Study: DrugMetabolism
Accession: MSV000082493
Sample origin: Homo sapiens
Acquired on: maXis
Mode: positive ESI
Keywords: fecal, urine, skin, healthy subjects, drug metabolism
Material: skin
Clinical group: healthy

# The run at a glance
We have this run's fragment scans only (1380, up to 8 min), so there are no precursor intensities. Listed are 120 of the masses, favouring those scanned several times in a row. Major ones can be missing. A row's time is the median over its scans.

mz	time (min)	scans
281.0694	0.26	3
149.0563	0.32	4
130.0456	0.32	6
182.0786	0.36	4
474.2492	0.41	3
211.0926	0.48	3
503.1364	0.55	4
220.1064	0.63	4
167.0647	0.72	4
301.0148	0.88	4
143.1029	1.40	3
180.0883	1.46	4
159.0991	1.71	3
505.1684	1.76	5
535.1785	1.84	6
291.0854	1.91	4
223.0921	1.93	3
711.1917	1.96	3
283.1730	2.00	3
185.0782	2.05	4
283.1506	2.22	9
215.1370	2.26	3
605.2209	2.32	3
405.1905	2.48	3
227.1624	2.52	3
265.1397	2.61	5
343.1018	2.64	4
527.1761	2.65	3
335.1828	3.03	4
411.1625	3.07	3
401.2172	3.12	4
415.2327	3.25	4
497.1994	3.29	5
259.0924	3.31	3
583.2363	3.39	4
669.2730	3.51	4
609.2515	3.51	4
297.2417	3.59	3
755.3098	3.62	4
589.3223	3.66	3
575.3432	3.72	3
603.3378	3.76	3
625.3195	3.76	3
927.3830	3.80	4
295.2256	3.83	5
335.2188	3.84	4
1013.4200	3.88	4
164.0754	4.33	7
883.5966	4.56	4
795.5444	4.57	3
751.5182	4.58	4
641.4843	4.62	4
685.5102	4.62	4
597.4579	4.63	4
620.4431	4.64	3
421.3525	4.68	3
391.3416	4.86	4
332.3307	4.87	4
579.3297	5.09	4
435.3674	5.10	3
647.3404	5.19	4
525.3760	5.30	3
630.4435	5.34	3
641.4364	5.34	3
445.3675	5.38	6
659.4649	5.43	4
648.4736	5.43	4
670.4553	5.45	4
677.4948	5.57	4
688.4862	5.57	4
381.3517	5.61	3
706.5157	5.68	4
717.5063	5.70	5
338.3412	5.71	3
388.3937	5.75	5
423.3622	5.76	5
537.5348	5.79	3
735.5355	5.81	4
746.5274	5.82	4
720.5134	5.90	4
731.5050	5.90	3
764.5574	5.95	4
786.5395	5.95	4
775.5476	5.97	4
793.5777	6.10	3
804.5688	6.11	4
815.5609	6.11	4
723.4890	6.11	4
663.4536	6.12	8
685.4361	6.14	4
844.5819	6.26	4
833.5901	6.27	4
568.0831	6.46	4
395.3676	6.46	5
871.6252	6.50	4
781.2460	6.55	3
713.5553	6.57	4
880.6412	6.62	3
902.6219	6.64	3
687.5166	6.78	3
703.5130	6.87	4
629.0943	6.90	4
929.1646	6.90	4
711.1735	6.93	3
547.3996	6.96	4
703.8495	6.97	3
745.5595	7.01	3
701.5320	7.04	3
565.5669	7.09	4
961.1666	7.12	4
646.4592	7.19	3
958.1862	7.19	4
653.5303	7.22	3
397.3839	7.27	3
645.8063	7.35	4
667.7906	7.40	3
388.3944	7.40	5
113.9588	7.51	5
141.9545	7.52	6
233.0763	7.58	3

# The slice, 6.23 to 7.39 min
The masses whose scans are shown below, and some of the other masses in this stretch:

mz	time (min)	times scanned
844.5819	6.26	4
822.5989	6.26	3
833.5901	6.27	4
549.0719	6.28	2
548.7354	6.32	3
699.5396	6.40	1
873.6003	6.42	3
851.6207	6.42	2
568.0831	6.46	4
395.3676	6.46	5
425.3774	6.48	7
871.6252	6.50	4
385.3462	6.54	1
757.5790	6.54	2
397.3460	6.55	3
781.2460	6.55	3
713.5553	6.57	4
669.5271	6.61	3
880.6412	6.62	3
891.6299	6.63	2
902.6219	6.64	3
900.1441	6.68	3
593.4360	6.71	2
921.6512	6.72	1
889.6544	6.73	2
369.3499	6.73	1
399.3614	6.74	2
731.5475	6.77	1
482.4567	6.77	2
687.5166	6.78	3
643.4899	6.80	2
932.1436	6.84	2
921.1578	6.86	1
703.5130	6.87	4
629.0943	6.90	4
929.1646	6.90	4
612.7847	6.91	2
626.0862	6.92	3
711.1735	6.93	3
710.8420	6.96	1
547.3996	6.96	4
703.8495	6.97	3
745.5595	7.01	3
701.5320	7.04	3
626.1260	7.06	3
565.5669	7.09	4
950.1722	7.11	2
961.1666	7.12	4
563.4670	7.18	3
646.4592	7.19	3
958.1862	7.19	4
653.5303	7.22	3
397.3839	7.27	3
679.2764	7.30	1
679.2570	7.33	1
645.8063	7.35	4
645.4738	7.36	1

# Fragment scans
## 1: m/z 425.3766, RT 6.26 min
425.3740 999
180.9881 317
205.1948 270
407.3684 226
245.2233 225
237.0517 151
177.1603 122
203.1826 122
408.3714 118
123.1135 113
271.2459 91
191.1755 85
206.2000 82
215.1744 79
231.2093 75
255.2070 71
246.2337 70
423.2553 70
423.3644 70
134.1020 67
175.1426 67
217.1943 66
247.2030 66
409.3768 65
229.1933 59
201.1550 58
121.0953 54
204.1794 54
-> Composition C30H49O+; not identified further.

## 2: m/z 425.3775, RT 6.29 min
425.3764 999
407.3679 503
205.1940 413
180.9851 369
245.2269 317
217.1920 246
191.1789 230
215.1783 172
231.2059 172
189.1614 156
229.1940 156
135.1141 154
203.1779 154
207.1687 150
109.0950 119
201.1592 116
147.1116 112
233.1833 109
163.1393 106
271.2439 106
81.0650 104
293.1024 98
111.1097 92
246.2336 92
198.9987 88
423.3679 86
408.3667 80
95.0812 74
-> Composition C30H49O+; not identified further.

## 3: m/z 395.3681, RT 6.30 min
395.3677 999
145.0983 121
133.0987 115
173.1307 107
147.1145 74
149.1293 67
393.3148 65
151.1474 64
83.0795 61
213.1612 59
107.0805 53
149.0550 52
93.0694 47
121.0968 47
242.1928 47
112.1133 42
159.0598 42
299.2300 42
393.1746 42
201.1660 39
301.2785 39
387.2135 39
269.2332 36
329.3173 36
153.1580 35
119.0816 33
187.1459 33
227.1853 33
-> No annotation.

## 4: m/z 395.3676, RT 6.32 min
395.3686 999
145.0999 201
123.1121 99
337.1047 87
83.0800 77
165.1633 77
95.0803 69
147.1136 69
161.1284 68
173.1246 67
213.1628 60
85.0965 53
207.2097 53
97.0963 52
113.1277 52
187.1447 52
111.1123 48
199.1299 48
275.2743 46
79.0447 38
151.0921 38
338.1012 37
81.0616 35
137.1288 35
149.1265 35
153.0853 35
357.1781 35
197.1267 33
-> Ion formula probably C29H47+. This scan alone may not settle the call.

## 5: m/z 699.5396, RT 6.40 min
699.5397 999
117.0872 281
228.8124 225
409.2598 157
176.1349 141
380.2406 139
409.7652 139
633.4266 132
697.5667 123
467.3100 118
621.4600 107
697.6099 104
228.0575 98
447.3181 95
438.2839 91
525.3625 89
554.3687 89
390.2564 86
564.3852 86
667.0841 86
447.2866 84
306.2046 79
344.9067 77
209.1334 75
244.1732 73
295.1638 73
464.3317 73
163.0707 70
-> Ion formula probably C40H75O9+. This ion alone may not settle the call. Much of the strong signal is not assigned to this ion.

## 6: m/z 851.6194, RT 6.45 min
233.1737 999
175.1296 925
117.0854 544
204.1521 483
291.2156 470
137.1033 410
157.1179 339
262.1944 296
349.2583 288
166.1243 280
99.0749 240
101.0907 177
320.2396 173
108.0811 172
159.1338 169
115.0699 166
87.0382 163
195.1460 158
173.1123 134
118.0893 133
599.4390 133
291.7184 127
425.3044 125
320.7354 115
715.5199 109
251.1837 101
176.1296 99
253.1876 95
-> Ion formula probably C48H88N2O8P+. This ion alone may not settle the call.

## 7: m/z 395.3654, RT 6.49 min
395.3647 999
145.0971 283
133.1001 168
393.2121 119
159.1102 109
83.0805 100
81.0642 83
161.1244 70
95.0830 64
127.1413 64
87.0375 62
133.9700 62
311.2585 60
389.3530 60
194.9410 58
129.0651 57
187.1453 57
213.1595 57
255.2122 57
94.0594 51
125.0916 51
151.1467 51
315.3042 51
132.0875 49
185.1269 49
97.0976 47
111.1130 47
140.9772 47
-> Ion formula probably C29H47+. This scan alone may not settle the call.

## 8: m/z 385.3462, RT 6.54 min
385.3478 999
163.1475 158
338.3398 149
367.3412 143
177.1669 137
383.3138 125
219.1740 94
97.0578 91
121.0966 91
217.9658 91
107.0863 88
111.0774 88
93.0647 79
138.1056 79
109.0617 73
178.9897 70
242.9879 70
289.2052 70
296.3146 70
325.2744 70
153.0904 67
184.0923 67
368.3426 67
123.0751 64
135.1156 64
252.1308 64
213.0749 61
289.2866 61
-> Ion formula probably C27H45O+.

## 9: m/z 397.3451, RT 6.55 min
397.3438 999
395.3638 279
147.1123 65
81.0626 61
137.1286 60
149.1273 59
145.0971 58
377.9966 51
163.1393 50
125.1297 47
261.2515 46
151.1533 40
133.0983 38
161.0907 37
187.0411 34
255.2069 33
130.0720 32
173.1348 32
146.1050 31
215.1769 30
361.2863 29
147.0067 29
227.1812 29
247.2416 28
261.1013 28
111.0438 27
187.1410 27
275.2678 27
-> Ion formula probably C28H45O+. This scan alone may not settle the call.

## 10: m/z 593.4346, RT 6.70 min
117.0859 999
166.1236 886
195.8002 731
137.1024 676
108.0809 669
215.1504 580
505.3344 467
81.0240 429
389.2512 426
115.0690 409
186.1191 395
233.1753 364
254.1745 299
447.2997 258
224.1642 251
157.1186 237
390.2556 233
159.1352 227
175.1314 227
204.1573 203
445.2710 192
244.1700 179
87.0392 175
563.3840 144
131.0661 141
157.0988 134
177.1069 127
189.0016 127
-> Fragments with one fitting formula: 166.1236 C10H16NO+, 108.0809 C7H10N+.

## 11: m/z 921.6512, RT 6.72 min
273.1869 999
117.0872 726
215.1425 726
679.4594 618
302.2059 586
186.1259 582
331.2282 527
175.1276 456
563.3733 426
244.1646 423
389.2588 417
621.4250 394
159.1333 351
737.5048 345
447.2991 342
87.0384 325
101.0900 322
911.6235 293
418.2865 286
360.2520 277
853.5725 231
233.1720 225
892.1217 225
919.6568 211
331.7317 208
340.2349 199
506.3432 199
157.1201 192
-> Unassigned.

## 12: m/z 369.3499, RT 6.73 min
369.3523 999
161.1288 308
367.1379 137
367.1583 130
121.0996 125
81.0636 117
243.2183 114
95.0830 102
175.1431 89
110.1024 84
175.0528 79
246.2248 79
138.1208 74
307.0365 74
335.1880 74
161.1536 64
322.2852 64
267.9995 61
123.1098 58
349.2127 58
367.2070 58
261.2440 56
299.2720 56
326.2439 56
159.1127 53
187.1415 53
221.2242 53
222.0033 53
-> Ion formula probably C27H45+. This scan alone may not settle the call.

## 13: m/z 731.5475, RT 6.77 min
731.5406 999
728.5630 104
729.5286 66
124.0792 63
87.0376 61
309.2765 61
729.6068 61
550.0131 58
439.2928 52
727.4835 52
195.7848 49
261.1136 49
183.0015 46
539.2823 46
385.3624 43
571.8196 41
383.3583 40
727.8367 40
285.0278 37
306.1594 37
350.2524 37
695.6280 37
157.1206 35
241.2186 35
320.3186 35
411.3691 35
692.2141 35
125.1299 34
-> Ion formula probably C42H76NaO8+. This ion alone may not settle the call.

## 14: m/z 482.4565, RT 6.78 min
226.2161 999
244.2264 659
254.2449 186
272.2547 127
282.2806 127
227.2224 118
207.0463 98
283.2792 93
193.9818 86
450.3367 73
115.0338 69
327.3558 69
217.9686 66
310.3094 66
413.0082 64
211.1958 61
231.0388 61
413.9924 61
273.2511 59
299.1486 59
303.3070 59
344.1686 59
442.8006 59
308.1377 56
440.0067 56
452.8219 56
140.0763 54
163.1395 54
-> Ion formula probably C30H60NO3+. This spectrum alone may not be enough to confirm it.
Peak assignments:
- m/z 310.3094 C20H40NO+ (loss of C10H20O2)
- m/z 282.2806 C18H36NO+
- m/z 272.2547 C16H34NO2+
- m/z 254.2449 C16H32NO+
- m/z 244.2264 C14H30NO2+
- m/z 226.2161 C14H28NO+
Candidates for C30H59NO3 [M+H]+, with the chance of each:
- CCCCCCCCCCCCCCCC(=O)OCCNC(=O)CCCCCCCCCCC (in silico) 0.10
- other 0.90

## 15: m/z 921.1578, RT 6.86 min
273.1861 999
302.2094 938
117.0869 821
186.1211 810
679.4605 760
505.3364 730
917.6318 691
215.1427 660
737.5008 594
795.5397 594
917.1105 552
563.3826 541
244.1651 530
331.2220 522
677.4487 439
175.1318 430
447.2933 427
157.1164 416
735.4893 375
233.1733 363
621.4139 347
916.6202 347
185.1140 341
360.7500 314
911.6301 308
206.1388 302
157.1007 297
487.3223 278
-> Fragments with one fitting formula: 157.1007 C12H13+.

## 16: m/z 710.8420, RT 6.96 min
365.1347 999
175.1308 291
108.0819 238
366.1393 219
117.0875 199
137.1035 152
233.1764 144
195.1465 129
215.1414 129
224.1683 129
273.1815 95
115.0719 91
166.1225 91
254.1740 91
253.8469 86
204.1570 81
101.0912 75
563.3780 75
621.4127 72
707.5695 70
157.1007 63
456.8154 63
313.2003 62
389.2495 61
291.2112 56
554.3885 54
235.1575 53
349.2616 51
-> Fragments with one fitting formula: 157.1007 C12H13+, 108.0819 C7H10N+.

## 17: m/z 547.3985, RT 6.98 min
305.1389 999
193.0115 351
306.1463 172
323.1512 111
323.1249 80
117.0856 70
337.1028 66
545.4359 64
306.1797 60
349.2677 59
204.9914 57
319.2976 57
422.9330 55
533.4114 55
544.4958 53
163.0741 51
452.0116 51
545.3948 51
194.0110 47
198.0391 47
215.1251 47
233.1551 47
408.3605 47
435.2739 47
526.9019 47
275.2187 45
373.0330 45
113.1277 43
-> Tentatively Tris(2-ethylhexyl)trimellitate, CCCCC(CC)COC(=O)c1ccc(C(=O)OCC(CC)CCCC)c(C(=O)OCC(CC)CCCC)c1 or a related isomer (C33H54O6, [M+H]+). Likely class: Benzene and substituted derivatives.
Peak assignments:
- m/z 435.2739 C25H39O6+ (loss of C8H16)
- m/z 319.2976 C22H39O+
- m/z 305.1389 C17H21O5+
- m/z 275.2187 C15H31O4+
- m/z 215.1251 C11H19O4+
- m/z 193.0115 C9H5O5+
- m/z 163.0741 C10H11O2+
Candidates for C33H54O6 [M+H]+, with the chance of each:
- Tris(2-ethylhexyl)trimellitate, CCCCC(CC)COC(=O)c1ccc(C(=O)OCC(CC)CCCC)c(C(=O)OCC(CC)CCCC)c1 0.22
- trioctyl benzene-1,2,4-tricarboxylate, CCCCCCCCOC(=O)c1ccc(C(=O)OCCCCCCCC)c(C(=O)OCCCCCCCC)c1 0.13
- tris(2-methylheptyl) benzene-1,2,4-tricarboxylate, CCCCCC(C)COC(=O)c1ccc(C(=O)OCC(C)CCCCC)c(C(=O)OCC(C)CCCCC)c1 0.10
- CCCCCC(C)COC(=O)c1ccc(C(=O)OCCC(C)CCCC)c(C(=O)OCCCCC(C)CC)c1 0.06
- other 0.49

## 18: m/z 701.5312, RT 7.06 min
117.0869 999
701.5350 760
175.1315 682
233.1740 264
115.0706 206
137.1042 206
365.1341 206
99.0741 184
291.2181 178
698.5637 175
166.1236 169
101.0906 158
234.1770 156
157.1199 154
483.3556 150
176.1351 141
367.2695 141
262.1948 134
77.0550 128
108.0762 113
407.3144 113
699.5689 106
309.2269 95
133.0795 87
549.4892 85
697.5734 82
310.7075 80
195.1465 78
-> Fragments with one fitting formula: 166.1236 C10H16NO+.

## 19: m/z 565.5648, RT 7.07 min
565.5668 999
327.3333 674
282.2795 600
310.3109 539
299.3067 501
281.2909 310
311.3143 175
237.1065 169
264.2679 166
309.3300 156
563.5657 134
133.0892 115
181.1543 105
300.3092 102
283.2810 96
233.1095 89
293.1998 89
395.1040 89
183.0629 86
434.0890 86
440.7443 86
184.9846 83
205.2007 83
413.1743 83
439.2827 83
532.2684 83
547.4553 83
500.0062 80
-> Ion formula probably C36H73N2O2+.
Peak assignments:
- m/z 565.5668 C36H73N2O2+ precursor
- m/z 327.3333 C20H43N2O+
- m/z 310.3109 C20H40NO+
- m/z 299.3067 C18H39N2O+
- m/z 282.2795 C18H36NO+
- m/z 281.2909 C18H37N2+
- m/z 264.2679 C18H34N+
Candidates for C36H72N2O2 [M+H]+, with the chance of each:
- N-[2-(hexadecanoylamino)ethyl]octadecanamide, CCCCCCCCCCCCCCCCCC(=O)NCCNC(=O)CCCCCCCCCCCCCCC 0.33
- N-[4-(hexadecanoylamino)butyl]hexadecanamide, CCCCCCCCCCCCCCCC(=O)NCCCCNC(=O)CCCCCCCCCCCCCCC 0.06
- other 0.61

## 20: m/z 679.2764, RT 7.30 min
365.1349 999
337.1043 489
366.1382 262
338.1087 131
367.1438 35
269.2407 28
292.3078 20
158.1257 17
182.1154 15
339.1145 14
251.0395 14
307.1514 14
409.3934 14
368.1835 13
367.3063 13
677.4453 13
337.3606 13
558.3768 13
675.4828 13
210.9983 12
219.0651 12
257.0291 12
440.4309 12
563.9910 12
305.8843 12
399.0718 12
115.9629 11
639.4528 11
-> Unknown.

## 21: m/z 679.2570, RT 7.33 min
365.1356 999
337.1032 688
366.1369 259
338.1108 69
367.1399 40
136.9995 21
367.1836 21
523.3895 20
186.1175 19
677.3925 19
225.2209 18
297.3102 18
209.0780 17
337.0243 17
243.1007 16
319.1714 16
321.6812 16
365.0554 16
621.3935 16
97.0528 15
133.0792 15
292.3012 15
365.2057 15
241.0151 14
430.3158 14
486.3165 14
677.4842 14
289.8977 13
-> Candidate ion formulas, none certain: C31H44NaO15+, score 0.11.

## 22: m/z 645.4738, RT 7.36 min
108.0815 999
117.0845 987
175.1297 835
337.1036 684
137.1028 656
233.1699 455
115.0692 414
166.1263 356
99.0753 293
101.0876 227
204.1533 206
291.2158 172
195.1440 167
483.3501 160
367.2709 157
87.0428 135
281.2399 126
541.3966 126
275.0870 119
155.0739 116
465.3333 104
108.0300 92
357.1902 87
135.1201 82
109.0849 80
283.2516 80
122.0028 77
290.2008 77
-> Fragments with one fitting formula: 108.0815 C7H10N+, 87.0428 C4H7O2+.

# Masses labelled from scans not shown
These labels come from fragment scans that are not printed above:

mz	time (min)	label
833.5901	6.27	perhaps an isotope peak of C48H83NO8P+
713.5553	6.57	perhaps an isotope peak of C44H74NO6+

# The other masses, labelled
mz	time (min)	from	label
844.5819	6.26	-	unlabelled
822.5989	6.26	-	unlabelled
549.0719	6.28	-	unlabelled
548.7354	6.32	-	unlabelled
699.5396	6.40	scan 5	tentatively C40H75O9+ (the spectrum may be mixed)
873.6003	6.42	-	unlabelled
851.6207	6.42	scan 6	tentatively C48H88N2O8P+
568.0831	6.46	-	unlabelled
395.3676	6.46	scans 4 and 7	tentatively C29H47+
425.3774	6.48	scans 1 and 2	probably C30H49O+
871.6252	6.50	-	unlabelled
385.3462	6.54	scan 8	tentatively C27H45O+
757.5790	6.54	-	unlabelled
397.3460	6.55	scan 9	tentatively C28H45O+
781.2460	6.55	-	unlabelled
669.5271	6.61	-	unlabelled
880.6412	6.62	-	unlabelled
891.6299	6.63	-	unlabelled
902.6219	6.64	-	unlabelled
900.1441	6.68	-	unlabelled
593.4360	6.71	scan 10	unlabelled
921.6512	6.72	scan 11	unlabelled
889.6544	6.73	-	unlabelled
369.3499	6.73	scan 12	tentatively C27H45+
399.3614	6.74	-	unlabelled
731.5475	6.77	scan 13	tentatively C42H76NaO8+
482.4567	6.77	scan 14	tentatively C30H60NO3+
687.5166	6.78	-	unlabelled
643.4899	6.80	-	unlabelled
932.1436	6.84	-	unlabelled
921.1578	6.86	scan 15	unlabelled
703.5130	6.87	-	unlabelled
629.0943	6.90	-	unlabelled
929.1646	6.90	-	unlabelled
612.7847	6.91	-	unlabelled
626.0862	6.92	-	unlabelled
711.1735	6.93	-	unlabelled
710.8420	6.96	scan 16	unlabelled
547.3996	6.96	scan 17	tentatively Tris(2-ethylhexyl)trimellitate or an isomer, C33H54O6 [M+H]+, usually a lab contaminant
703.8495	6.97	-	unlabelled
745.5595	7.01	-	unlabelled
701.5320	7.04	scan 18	unlabelled
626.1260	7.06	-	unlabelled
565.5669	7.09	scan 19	tentatively C36H73N2O2+
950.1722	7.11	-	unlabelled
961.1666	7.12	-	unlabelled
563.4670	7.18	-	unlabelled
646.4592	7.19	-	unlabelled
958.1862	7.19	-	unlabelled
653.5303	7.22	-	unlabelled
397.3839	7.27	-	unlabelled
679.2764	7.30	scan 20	unlabelled
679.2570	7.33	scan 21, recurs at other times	unlabelled (perhaps background, or a peak's tail)
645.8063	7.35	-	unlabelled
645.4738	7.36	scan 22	unlabelled